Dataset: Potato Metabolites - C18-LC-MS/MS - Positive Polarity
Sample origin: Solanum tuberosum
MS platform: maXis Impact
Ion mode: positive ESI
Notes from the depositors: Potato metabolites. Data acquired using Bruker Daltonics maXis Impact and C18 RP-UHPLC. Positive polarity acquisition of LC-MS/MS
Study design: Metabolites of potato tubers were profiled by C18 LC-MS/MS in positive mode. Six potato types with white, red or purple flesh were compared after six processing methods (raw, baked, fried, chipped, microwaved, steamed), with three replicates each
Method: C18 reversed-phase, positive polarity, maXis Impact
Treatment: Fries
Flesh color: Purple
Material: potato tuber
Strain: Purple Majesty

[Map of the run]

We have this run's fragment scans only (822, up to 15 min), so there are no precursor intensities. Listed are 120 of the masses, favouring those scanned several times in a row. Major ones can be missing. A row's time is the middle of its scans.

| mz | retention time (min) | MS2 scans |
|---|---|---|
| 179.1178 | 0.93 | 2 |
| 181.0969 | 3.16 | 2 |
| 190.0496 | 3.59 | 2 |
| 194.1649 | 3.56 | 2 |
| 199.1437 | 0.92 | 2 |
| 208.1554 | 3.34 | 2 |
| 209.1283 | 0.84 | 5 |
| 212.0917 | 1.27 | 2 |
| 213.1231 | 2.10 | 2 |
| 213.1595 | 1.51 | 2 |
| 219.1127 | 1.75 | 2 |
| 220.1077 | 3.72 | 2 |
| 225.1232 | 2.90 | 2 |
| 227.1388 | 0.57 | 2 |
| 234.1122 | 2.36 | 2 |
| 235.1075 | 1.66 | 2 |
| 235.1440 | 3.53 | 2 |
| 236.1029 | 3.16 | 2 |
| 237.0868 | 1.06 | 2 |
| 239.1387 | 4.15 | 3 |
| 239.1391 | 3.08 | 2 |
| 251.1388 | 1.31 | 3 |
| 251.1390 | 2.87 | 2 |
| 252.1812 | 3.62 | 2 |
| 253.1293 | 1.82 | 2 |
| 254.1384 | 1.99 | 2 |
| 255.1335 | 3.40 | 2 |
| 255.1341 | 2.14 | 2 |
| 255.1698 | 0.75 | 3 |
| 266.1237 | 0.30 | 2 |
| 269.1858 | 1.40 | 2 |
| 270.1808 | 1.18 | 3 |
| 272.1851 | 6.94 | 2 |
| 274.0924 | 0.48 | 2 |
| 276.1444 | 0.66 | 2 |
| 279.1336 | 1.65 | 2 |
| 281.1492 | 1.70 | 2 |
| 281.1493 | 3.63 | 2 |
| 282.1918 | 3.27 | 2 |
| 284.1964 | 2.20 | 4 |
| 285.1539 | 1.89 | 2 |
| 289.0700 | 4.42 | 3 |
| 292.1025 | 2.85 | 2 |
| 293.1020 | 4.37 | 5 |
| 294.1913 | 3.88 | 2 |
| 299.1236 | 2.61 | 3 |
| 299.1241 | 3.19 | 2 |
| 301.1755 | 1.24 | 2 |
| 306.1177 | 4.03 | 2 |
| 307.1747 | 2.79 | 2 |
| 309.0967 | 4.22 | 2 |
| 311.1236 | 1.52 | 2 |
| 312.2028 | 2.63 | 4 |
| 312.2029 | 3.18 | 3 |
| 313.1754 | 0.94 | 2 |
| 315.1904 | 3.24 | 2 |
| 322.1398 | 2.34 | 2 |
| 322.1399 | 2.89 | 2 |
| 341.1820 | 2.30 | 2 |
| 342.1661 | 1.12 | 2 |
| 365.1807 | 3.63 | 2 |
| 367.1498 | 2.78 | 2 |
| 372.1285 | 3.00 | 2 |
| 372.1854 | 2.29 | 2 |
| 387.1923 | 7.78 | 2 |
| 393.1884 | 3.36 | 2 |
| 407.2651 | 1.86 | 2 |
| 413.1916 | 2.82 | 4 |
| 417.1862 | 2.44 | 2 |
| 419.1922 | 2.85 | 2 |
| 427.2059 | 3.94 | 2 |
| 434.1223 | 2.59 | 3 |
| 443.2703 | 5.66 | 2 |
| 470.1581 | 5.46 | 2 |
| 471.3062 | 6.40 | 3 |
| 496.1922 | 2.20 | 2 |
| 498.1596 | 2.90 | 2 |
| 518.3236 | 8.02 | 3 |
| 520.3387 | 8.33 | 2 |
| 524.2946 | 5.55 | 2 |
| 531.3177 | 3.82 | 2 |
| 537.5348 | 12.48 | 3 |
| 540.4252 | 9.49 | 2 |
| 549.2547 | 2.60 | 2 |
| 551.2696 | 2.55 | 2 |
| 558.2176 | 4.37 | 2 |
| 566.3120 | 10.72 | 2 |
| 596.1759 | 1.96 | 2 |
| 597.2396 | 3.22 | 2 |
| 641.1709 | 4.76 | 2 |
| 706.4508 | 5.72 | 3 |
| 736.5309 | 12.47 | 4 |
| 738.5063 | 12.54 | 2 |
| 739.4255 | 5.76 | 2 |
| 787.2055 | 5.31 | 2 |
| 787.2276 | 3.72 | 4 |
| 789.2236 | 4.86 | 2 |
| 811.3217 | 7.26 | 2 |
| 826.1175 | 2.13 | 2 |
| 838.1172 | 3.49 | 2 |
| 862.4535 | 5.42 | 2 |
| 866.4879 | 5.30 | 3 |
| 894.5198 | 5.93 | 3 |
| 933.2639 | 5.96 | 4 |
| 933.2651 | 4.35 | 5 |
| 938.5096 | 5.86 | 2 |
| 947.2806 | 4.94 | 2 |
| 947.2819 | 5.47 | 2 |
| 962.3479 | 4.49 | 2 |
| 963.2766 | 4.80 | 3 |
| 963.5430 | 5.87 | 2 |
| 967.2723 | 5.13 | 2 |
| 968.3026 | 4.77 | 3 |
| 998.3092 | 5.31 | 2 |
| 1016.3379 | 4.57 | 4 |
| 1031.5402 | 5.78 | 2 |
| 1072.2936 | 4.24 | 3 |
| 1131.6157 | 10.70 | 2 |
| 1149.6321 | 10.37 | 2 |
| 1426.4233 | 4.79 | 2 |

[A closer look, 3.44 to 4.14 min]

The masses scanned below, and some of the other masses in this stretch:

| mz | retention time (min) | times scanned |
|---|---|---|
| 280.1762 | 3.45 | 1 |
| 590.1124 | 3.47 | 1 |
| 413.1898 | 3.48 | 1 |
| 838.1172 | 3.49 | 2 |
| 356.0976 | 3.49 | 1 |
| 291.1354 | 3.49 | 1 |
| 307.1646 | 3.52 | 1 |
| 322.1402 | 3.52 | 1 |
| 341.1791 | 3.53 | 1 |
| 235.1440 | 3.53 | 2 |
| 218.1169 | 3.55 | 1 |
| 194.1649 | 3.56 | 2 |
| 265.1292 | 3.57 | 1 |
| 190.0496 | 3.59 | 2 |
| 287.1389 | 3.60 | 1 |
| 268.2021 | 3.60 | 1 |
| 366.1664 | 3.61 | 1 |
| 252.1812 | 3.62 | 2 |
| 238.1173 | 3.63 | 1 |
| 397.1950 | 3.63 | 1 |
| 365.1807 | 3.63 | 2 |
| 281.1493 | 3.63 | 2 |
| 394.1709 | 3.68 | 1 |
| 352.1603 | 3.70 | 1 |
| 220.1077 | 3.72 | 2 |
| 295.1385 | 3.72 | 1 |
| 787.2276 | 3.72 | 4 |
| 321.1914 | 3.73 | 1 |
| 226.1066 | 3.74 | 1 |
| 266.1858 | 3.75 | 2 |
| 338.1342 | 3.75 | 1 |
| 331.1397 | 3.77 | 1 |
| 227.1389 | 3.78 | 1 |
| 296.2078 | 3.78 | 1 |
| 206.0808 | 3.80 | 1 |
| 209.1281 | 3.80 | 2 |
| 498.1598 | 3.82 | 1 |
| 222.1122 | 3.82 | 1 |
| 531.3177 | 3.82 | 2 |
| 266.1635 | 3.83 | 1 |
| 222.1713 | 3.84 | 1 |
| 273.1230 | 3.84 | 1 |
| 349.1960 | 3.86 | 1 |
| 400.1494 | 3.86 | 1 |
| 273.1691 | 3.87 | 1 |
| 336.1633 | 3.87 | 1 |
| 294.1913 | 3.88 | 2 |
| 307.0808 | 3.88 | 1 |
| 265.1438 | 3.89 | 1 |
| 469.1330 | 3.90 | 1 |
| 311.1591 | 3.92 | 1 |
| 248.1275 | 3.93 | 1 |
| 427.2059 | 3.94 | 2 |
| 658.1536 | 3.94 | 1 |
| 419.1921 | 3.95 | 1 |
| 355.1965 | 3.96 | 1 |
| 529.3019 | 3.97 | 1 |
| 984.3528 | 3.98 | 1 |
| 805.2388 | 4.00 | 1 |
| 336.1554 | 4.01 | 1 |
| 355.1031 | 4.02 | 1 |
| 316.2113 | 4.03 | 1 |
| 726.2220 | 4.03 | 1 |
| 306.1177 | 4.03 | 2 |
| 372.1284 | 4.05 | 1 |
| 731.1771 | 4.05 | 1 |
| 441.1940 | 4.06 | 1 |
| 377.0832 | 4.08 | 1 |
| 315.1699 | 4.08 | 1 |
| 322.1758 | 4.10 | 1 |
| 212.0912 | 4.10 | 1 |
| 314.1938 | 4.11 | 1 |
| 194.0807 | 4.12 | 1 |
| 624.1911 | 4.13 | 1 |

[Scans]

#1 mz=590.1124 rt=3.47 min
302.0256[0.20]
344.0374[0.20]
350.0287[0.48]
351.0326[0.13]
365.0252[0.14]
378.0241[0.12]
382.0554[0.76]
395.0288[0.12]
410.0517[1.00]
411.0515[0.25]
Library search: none. Candidate ion formulas, none certain: C18H30N3O15P2+ 0.10.

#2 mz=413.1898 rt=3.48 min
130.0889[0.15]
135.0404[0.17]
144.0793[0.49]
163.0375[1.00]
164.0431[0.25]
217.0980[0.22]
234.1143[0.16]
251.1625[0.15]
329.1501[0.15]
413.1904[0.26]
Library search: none. No confident formula.

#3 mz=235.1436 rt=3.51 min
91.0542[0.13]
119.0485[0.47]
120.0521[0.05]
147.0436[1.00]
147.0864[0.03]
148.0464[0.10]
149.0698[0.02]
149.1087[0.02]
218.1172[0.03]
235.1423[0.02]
[M+H]+ of C13H18N2O2. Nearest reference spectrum Coumaroyl putrescin, O=C(C=Cc1ccc(O)cc1)NCCCCN; the fit is partial, so an isomer is as likely.
Peak assignments:
  235.1423 precursor
  218.1172 C13H16NO2+ (NH3 lost)
  147.0436 C9H7O2+ (C4H12N2 lost)
  119.0485 C8H7O+
  91.0542 C7H7+

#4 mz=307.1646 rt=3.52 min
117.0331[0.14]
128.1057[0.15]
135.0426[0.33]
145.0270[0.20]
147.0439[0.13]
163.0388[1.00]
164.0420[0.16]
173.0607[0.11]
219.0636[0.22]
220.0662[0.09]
C16H23N2O4+; most likely C16H22N2O4 as [M+H]+. No structure assigned. Confidence 0.94. Class: Cinnamic acids and derivatives.
Peak assignments:
  219.0636 C12H11O4+ (C4H12N2 lost)
  163.0388 C9H7O3+
  147.0439 C9H7O2+
  145.0270 C9H5O2+
  128.1057 C7H14NO+
  117.0331 C8H5O+

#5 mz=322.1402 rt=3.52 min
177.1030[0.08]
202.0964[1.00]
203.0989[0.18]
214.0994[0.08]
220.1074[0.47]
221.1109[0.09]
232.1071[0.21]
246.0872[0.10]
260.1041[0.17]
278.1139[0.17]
Best ion formula, uncertain: C15H20N3O5+. Confidence 0.61.
Peak assignments:
  278.1139 C13H16N3O4+ (C2H4O lost)
  246.0872 C12H12N3O3+ (C3H8O2 lost)
  232.1071 C12H14N3O2+ (C3H6O3 lost)
  220.1074 C11H14N3O2+
  202.0964 C11H12N3O+

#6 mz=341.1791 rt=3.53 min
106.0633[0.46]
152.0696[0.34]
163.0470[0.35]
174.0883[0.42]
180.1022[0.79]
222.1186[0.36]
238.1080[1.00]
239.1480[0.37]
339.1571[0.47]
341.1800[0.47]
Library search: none. No confident formula.

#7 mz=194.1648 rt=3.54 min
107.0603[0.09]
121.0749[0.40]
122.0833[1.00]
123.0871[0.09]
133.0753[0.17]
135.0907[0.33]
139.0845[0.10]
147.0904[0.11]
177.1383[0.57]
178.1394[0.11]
C11H20N3+; most likely C11H19N3 as [M+H]+. No structure assigned. Confidence 0.97.
Peak assignments:
  177.1383 C11H17N2+ (NH3 lost)
  135.0907 C8H11N2+ (C3H9N lost)
  122.0833 C7H10N2+•
  121.0749 C7H9N2+ (C4H11N lost)
  107.0603 C6H7N2+ (C5H13N lost)

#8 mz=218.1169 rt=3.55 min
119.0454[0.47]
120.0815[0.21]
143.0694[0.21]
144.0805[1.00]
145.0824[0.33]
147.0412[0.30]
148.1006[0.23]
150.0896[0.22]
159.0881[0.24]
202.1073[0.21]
C13H16NO2+; most likely C13H15NO2 as [M+H]+. No structure assigned. Some main peaks are unassigned, so the spectrum may be mixed.

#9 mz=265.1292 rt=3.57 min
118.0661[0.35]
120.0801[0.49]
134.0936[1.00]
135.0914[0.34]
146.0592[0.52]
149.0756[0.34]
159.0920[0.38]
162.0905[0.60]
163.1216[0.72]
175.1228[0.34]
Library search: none. Candidate ion formulas, none certain: C12H17N4O3+ 0.42. Low-mass fragments fit 135.0914 C8H11N2+, 120.0801 C8H10N+. Possible markers: 120.0801 (phenylalanine immonium).

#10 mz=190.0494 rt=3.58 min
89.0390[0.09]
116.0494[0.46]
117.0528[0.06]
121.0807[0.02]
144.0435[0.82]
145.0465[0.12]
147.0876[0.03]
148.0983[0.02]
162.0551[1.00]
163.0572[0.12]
Likely Kynurenic acid, O=C(O)c1cc(=O)c2ccccc2[nH]1 (C10H7NO3, [M+H]+). Confidence 0.77.
Chance of each structure for C10H7NO3 [M+H]+:
  77% Kynurenic acid, O=C(O)c1cc(=O)c2ccccc2[nH]1
  5% 8-hydroxy-2-quinolinecarboxylic acid, O=C(O)c1ccc2cccc(O)c2n1
  18% not listed
Peak assignments:
  162.0551 C9H8NO2+ (CO lost)
  144.0435 C9H6NO+ (CH2O2 lost)
  116.0494 C8H6N+ (C2H2O3 lost)
  89.0390 C7H5+

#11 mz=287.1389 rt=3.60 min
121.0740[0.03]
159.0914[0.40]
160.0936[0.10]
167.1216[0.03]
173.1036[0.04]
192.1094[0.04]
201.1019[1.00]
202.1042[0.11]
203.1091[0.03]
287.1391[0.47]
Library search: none. Candidate ion formulas, none certain: C16H19N2O3+ 0.72. Top candidate: [M+H]+ of C16H18N2O3. Under C16H19N2O3+: fragment formulas: 201.1019 C12H13N2O+, 159.0914 C10H11N2+.

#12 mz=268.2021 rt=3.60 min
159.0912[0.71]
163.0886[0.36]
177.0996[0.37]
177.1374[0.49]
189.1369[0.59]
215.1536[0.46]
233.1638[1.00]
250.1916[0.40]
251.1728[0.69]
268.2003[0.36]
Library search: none. No confident formula. Mass differences fit H2O to 250.1916, H2O + NH3 to 233.1638, C3H9NO2 to 177.1374.

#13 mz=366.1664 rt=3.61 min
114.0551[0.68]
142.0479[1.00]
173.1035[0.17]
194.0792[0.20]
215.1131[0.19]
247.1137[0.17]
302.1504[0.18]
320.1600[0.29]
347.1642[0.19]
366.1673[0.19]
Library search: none. No confident formula. Mass differences fit CH2O2 to 320.1600, CH2O2 + H2O to 302.1504. Low-mass fragments fit 114.0551 C5H8NO2+.

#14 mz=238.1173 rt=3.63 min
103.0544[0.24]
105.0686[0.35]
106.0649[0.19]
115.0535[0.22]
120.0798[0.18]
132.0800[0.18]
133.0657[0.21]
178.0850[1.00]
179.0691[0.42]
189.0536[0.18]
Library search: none. No confident formula. Low-mass fragments fit 132.0800 C9H10N+, 120.0798 C8H10N+, 106.0649 C7H8N+, 103.0544 C8H7+. Possible markers: 120.0798 (phenylalanine immonium).

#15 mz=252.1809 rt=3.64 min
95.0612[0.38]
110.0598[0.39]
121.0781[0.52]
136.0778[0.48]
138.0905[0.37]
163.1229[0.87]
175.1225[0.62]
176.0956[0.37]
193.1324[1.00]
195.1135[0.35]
Ion formula C12H22N5O+; adduct and structure open. A better scan would help confirm this.

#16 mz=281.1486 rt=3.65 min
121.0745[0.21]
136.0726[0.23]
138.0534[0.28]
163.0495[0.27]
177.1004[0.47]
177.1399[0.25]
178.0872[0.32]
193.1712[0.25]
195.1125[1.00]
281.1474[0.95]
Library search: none. No confident formula.

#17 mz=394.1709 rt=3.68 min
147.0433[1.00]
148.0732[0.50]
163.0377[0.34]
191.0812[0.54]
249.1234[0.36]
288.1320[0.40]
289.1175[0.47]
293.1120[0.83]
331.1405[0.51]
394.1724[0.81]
Best ion formula, uncertain: C17H24N5O6+. A better scan would help confirm this. Confidence 0.68.
Peak assignments:
  394.1724 precursor
  331.1405 C16H19N4O4+ (CH5NO2 lost)
  293.1120 C14H17N2O5+
  289.1175 C15H17N2O4+
  288.1320 C15H18N3O3+
  249.1234 C13H17N2O3+
  191.0812 C10H11N2O2+
  163.0377 C9H7O3+
  147.0433 C9H7O2+

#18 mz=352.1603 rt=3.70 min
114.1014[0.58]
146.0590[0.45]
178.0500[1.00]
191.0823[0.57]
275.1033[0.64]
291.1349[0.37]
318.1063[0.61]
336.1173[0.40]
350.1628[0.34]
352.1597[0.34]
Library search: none. No confident formula. Low-mass fragments fit 114.1014 C5H12N3+.

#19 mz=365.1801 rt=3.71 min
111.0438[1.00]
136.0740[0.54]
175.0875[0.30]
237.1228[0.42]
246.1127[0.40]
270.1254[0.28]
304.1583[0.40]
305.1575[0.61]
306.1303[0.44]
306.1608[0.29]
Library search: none. No confident formula. Mass differences fit C2H4O2 to 305.1575.

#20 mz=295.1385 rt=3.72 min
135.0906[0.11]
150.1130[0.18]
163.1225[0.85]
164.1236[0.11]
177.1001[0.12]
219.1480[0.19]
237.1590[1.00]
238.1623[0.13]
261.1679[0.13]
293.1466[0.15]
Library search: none. No confident formula. Low-mass fragments fit 163.1225 C10H15N2+, 150.1130 C6H16NO3+, 135.0906 C8H11N2+.

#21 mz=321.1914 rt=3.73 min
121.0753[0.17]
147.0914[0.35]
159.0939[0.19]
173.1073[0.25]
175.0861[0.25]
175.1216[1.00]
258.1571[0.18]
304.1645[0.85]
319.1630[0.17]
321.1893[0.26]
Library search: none. Candidate ion formulas, none certain: C16H25N4O3+ 0.81. Top candidate: [M+H]+ of C16H24N4O3. Under C16H25N4O3+: fragment formulas: 304.1645 C16H22N3O3+, 175.1216 C11H15N2+, 175.0861 C10H11N2O+, 173.1073 C11H13N2+, 147.0914 C9H11N2+, 121.0753 C7H9N2+. Mass differences fit NH3 to 304.1645.

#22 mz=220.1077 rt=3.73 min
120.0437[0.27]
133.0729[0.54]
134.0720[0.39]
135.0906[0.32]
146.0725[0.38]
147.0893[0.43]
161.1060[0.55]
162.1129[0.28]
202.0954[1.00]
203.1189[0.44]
C11H14N3O2+; most likely C11H13N3O2 as [M+H]+. No structure assigned.

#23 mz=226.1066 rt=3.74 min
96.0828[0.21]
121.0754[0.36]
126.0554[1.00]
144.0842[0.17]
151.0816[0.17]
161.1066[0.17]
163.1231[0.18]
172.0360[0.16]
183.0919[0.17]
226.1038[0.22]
C11H16NO4+; most likely C11H15NO4 as [M+H]+. No structure assigned. Some main peaks are unassigned, so the spectrum may be mixed.

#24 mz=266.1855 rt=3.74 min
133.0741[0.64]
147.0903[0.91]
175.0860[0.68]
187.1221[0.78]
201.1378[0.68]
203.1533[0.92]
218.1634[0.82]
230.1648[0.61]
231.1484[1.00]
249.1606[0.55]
Best ion formula, uncertain: C14H24N3O2+. Confidence 0.56.
Peak assignments:
  249.1606 C14H21N2O2+ (NH3 lost)
  231.1484 C14H19N2O+ (H2O + NH3 lost)
  230.1648 C14H20N3+ (2 H2O lost)
  218.1634 C13H20N3+ (CH4O2 lost)
  203.1533 C13H19N2+ (CH5NO2 lost)
  201.1378 C13H17N2+
  187.1221 C12H15N2+
  147.0903 C9H11N2+

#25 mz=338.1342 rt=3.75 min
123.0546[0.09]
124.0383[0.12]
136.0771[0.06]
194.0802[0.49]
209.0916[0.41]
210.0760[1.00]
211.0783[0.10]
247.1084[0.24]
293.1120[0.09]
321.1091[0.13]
Ion formula C15H20N3O6+; adduct and structure open. Confidence 0.97. Class: Carboxylic acids and derivatives.
Peak assignments:
  321.1091 C15H17N2O6+ (NH3 lost)
  293.1120 C14H17N2O5+ (CH3NO lost)
  247.1084 C13H15N2O3+ (C2H5NO3 lost)
  210.0760 C10H12NO4+
  209.0916 C10H13N2O3+
  194.0802 C10H12NO3+
  124.0383 C6H6NO2+
  123.0546 C6H7N2O+

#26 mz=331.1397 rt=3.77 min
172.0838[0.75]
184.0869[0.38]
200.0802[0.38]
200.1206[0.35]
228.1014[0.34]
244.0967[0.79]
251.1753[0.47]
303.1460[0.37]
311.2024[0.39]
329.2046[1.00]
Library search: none. No confident formula.

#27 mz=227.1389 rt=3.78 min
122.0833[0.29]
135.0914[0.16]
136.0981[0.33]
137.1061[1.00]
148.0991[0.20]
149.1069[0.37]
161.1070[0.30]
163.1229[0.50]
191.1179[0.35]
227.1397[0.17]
C11H19N2O3+; most likely C11H18N2O3 as [M+H]+. No structure assigned. Confidence 0.99. Class: Diazines.
Peak assignments:
  227.1397 precursor
  191.1179 C11H15N2O+ (2 H2O lost)
  163.1229 C10H15N2+ (CH2O2 + H2O lost)
  161.1070 C10H13N2+
  149.1069 C9H13N2+ (C2H6O3 lost)
  148.0991 C9H12N2+•
  137.1061 C8H13N2+ (C3H6O3 lost)
  136.0981 C8H12N2+•
  135.0914 C8H11N2+ (C3H8O3 lost)
  122.0833 C7H10N2+•

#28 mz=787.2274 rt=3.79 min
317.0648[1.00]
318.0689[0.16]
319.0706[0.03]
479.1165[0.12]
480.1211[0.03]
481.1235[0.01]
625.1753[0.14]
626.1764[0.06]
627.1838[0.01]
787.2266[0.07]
Ion formula C34H43O21+; adduct and structure open. Confidence 1.00.
Chance of each structure:
  12% COc1cc(-c2oc3cc(OC4OC(COC5OC(C)C(O)C(O)C5O)C(O)C(O)C4O)cc(O)c3c(=O)c2OC2OC(CO)C(O)C(O)C2O)ccc1O as [M+H]+
  8% COc1cc(-c2oc3cc(OC4OC(CO)C(O)C(O)C4O)cc(O)c3c(=O)c2OC2OC(COC3OC(C)C(O)C(O)C3O)C(O)C(O)C2O)ccc1O as [M+H]+
  7% COc1ccc(-c2oc3cc(OC4OC(CO)C(O)C(O)C4O)cc(O)c3c(=O)c2OC2OC(COC3OC(C)C(O)C(O)C3O)C(O)C(O)C2O)cc1O as [M+H]+
  7% COc1cc(-c2[o+]c3cc(O)cc(OC4OC(CO)C(O)C(O)C4O)c3cc2OC2OC(COC3OC(C)C(O)C(O)C3O)C(O)C(O)C2O)cc(O)c1O as [M]+
  66% not listed
Peak assignments:
  787.2266 precursor
  625.1753 C28H33O16+
  479.1165 C22H23O12+
  317.0648 C16H13O7+

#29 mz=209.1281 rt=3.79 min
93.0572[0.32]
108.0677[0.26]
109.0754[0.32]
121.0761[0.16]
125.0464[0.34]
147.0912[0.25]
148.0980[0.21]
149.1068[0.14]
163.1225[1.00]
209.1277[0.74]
Comes out with scan 27, and the two masses fit one molecule, C11H18N2O3, as [M+H]+ there and [M+H-H2O]+ here. The ion is then C11H17N2O2+.
Peak assignments:
  209.1277 precursor
  163.1225 C10H15N2+ (CH2O2 lost)
  149.1068 C9H13N2+ (C2H4O2 lost)
  147.0912 C9H11N2+ (C2H6O2 lost)
  125.0464 C6H7NO2+•
  121.0761 C7H9N2+ (C4H8O2 lost)
  109.0754 C6H9N2+
  108.0677 C6H8N2+•
  93.0572 C6H7N+•

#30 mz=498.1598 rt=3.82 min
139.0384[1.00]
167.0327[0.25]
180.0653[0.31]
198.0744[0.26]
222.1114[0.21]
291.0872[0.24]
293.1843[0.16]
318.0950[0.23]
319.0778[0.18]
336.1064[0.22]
C22H28NO12+; most likely C22H27NO12 as [M+H]+. No structure assigned. Confidence 0.88. Class: Flavonoids.
Peak assignments:
  336.1064 C16H18NO7+
  318.0950 C16H16NO6+
  291.0872 C15H15O6+
  222.1114 C12H16NO3+
  198.0744 C9H12NO4+
  180.0653 C9H10NO3+
  167.0327 C8H7O4+
  139.0384 C7H7O3+

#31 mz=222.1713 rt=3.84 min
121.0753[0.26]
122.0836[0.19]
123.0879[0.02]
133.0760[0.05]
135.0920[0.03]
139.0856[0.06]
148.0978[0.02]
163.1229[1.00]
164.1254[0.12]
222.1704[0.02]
C11H20N5+; most likely C11H19N5 as [M+H]+. No structure assigned. Confidence 0.99. Class: Diazines.
Peak assignments:
  222.1704 precursor
  163.1229 C10H15N2+ (CH5N3 lost)
  133.0760 C8H9N2+ (C3H11N3 lost)
  122.0836 C7H10N2+•
  121.0753 C7H9N2+

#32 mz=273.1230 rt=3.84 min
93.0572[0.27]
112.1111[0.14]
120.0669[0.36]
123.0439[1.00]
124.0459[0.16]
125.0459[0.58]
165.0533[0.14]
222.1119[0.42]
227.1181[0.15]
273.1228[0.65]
C15H17N2O3+; most likely C15H16N2O3 as [M+H]+. No structure assigned. Confidence 0.84.
Peak assignments:
  273.1228 precursor
  227.1181 C14H15N2O+ (CH2O2 lost)
  165.0533 C9H9O3+
  125.0459 C6H7NO2+•
  123.0439 C7H7O2+
  120.0669 C7H8N2+•
  93.0572 C6H7N+•

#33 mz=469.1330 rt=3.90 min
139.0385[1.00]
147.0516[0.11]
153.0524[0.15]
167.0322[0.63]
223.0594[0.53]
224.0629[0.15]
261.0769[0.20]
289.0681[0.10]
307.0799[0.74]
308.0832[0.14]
C21H25O12+; most likely C21H24O12 as [M+H]+. No structure assigned. Confidence 0.94.
Peak assignments:
  307.0799 C15H15O7+
  289.0681 C15H13O6+
  223.0594 C11H11O5+
  139.0385 C7H7O3+

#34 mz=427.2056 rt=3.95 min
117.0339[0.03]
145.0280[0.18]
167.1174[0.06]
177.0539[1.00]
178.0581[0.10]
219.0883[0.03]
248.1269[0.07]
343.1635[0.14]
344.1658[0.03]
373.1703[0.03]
C20H31N2O8+; most likely C20H30N2O8 as [M+H]+. No structure assigned. Confidence 0.92.
Chance of each structure for C20H30N2O8 [M+H]+:
  21% COc1cc(C=CC(=O)NCCCCNCC(=O)C(O)C(O)C(O)CO)ccc1O (in silico)
  79% not listed
Peak assignments:
  343.1635 C19H23N2O4+
  248.1269 C14H18NO3+
  177.0539 C10H9O3+
  167.1174 C9H15N2O+
  145.0280 C9H5O2+

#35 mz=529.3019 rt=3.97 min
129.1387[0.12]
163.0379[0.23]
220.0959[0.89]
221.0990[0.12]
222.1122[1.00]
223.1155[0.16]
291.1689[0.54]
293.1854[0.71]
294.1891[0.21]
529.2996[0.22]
C28H41N4O6+; most likely C28H40N4O6 as [M+H]+. No structure assigned. Confidence 0.97. Class: Phenols.
Peak assignments:
  529.2996 precursor
  293.1854 C16H25N2O3+
  291.1689 C16H23N2O3+
  222.1122 C12H16NO3+
  220.0959 C12H14NO3+
  163.0379 C9H7O3+
  129.1387 C7H17N2+

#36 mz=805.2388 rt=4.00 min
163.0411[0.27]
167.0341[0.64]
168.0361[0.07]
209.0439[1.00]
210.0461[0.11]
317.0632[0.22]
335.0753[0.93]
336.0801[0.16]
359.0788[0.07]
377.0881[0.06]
C34H45O22+; most likely C34H44O22 as [M+H]+. No structure assigned. Confidence 0.96. Class: Flavonoids.
Peak assignments:
  377.0881 C18H17O9+
  359.0788 C11H19O13+
  335.0753 C16H15O8+
  317.0632 C16H13O7+
  209.0439 C10H9O5+
  167.0341 C8H7O4+

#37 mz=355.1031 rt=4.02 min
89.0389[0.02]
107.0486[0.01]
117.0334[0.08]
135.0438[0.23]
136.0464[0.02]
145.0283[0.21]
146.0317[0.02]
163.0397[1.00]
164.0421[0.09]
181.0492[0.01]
[M+H]+ of Chlorogenic Acid (C16H18O9); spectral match. O=C(C=Cc1ccc(O)c(O)c1)OC1CC(O)(C(=O)O)CC(O)C1O Could also be Cryptochlorogenic acid (O=C(C=Cc1ccc(O)c(O)c1)OC1C(O)CC(O)(C(=O)O)CC1O).
Peak assignments:
  145.0283 C9H5O2+
  135.0438 C8H7O2+
  117.0334 C8H5O+
  107.0486 C7H7O+
  89.0389 C7H5+

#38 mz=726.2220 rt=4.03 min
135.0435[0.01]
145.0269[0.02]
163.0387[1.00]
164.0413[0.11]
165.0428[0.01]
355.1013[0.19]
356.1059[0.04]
Comes out with scan 37, and the two masses fit one molecule, C16H18O9, as [M+H]+ there and [2M+NH4]+ here. The ion is then C32H40NO18+.
Peak assignments:
  355.1013 C16H19O9+
  163.0387 C9H7O3+

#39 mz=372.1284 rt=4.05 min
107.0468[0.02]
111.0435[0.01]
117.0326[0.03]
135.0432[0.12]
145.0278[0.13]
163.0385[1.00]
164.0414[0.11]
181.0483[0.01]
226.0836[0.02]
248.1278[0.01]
Comes out with scan 37, and together they fit one molecule, C16H18O9, as [M+H]+ there and [M+NH4]+ here. The ion is then C16H22NO9+.
Chance of each structure for C16H18O9 [M+NH4]+:
  10% Chlorogenic Acid, O=C(C=Cc1ccc(O)c(O)c1)OC1CC(O)(C(=O)O)CC(O)C1O
  90% not listed
Peak assignments:
  163.0385 C9H7O3+
  145.0278 C9H5O2+
  135.0432 C8H7O2+

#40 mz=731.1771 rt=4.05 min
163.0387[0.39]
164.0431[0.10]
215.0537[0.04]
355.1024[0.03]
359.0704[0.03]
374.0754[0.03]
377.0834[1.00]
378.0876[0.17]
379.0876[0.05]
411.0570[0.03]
Comes out with scan 37, and the two masses fit one molecule, C16H18O9, as [M+H]+ there and [2M+Na]+ here. That would make the ion C32H36NaO18+.
Peak assignments:
  215.0537 C9H11O6+
  163.0387 C9H7O3+

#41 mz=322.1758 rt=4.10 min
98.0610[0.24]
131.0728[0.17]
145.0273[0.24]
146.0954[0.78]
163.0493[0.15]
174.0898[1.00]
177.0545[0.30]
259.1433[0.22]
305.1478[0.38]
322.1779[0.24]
C16H24N3O4+; most likely C16H23N3O4 as [M+H]+. No structure assigned. Confidence 0.74.
Peak assignments:
  322.1779 precursor
  305.1478 C16H21N2O4+ (NH3 lost)
  259.1433 C15H19N2O2+ (CH5NO2 lost)
  177.0545 C10H9O3+
  174.0898 C11H12NO+
  163.0493 C8H7N2O2+
  146.0954 C10H12N+
  145.0273 C9H5O2+
  131.0728 C9H9N+•

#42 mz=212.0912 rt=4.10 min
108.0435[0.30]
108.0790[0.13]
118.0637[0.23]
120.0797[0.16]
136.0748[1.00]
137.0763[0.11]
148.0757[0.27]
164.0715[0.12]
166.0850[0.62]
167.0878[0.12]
C10H14NO4+; most likely C10H13NO4 as [M+H]+. No structure assigned. Confidence 0.93.
Chance of each structure for C10H13NO4 [M+H]+:
  33% 4-[2-formyl-5-(hydroxymethyl)pyrrol-1-yl]butanoic acid, O=Cc1ccc(CO)n1CCCC(=O)O
  4% 2-[2-formyl-5-(hydroxymethyl)pyrrol-1-yl]butanoic acid, CCC(C(=O)O)n1c(C=O)ccc1CO
  63% not listed
Peak assignments:
  166.0850 C9H12NO2+ (CH2O2 lost)
  148.0757 C9H10NO+ (CH2O2 + H2O lost)
  136.0748 C8H10NO+ (C2H4O3 lost)
  120.0797 C8H10N+ (C2H4O4 lost)
  108.0435 C6H6NO+

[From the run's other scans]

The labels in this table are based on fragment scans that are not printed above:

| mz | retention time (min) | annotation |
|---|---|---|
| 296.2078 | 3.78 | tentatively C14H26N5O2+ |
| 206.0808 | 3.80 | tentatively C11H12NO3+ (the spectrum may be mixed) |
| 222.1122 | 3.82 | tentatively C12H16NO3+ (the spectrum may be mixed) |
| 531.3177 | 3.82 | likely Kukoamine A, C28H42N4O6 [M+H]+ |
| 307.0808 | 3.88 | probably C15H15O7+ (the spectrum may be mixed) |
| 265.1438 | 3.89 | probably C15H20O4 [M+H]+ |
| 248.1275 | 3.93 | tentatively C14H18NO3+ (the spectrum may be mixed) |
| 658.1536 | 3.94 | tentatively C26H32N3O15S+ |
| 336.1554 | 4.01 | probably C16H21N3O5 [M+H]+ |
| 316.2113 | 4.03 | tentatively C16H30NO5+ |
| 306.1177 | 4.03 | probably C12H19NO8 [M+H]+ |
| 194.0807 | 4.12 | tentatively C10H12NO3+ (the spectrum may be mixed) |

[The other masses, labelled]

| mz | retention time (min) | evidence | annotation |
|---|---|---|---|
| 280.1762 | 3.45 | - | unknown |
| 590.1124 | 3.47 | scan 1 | unknown |
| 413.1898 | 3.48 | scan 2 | unknown |
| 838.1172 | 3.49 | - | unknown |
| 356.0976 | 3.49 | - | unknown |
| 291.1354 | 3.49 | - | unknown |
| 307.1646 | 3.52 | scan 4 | probably C16H22N2O4 [M+H]+ |
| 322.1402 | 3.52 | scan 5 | tentatively C15H20N3O5+ |
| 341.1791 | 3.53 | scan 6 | unknown |
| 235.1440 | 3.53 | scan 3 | tentatively Coumaroyl putrescin or an isomer, C13H18N2O2 [M+H]+ |
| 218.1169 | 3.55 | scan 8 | probably C13H15NO2 [M+H]+ (the spectrum may be mixed) |
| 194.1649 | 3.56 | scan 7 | probably C11H19N3 [M+H]+ |
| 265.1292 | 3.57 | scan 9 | unknown |
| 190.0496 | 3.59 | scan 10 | likely Kynurenic acid, C10H7NO3 [M+H]+ |
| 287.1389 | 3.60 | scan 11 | unknown |
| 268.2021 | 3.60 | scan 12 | unknown |
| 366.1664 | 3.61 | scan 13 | unknown |
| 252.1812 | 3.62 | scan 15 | probably C12H22N5O+ |
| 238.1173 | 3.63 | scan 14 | unknown |
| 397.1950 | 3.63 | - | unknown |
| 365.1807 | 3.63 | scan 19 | unknown |
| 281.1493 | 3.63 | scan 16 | unknown |
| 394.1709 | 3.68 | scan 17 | tentatively C17H24N5O6+ |
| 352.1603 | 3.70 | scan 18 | unknown |
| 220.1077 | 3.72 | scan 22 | probably C11H13N3O2 [M+H]+ |
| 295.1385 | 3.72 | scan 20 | unknown |
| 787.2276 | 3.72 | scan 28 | C34H43O21+ |
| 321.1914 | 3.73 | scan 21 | unknown |
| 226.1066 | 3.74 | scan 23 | probably C11H15NO4 [M+H]+ (the spectrum may be mixed) |
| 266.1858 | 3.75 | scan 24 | tentatively C14H24N3O2+ |
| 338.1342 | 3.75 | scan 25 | C15H20N3O6+ |
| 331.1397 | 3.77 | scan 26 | unknown |
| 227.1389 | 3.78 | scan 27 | probably C11H18N2O3 [M+H]+ |
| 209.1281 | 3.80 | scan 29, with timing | probably [M+H-H2O]+ of the molecule that gives 227.1389 (C11H18N2O3) |
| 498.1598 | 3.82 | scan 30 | probably C22H27NO12 [M+H]+ |
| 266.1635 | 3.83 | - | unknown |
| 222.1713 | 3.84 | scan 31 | probably C11H19N5 [M+H]+ |
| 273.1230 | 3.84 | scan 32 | probably C15H16N2O3 [M+H]+ |
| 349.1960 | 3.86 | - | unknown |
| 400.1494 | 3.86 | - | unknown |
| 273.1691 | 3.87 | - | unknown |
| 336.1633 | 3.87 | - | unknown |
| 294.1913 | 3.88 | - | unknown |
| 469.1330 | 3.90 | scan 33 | probably C21H24O12 [M+H]+ |
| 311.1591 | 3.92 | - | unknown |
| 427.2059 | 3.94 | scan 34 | probably C20H30N2O8 [M+H]+ |
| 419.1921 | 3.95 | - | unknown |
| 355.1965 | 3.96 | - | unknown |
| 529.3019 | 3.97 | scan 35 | probably C28H40N4O6 [M+H]+ |
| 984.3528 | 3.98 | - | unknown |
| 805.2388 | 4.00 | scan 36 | probably C34H44O22 [M+H]+ |
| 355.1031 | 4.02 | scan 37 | putatively Chlorogenic Acid or an isomer, C16H18O9 [M+H]+ |
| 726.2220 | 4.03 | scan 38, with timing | probably [2M+NH4]+ of the molecule that gives 355.1031 (putatively Chlorogenic Acid or an isomer) |
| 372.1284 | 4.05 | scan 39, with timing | probably [M+NH4]+ of the molecule that gives 355.1031 (putatively Chlorogenic Acid or an isomer) |
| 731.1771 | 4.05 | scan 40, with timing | probably [2M+Na]+ of the molecule that gives 355.1031 (putatively Chlorogenic Acid or an isomer) |
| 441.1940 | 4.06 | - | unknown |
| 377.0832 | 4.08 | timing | probably [M+Na]+ of the molecule that gives 355.1031 (putatively Chlorogenic Acid or an isomer) |
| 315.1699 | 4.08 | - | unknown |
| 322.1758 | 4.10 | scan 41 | probably C16H23N3O4 [M+H]+ |
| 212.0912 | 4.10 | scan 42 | probably C10H13NO4 [M+H]+ |
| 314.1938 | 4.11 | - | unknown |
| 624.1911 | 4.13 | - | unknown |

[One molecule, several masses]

- At 3.78 min, 2 masses probably come from one molecule, C11H18N2O3: 227.1389 [M+H]+ and 209.1281 [M+H-H2O]+.
- At 4.02 min, 5 masses probably come from one molecule, putatively Chlorogenic Acid or an isomer (C16H18O9): 355.1031 [M+H]+, 377.0832 [M+Na]+, 372.1284 [M+NH4]+, 731.1771 [2M+Na]+ and 726.2220 [2M+NH4]+.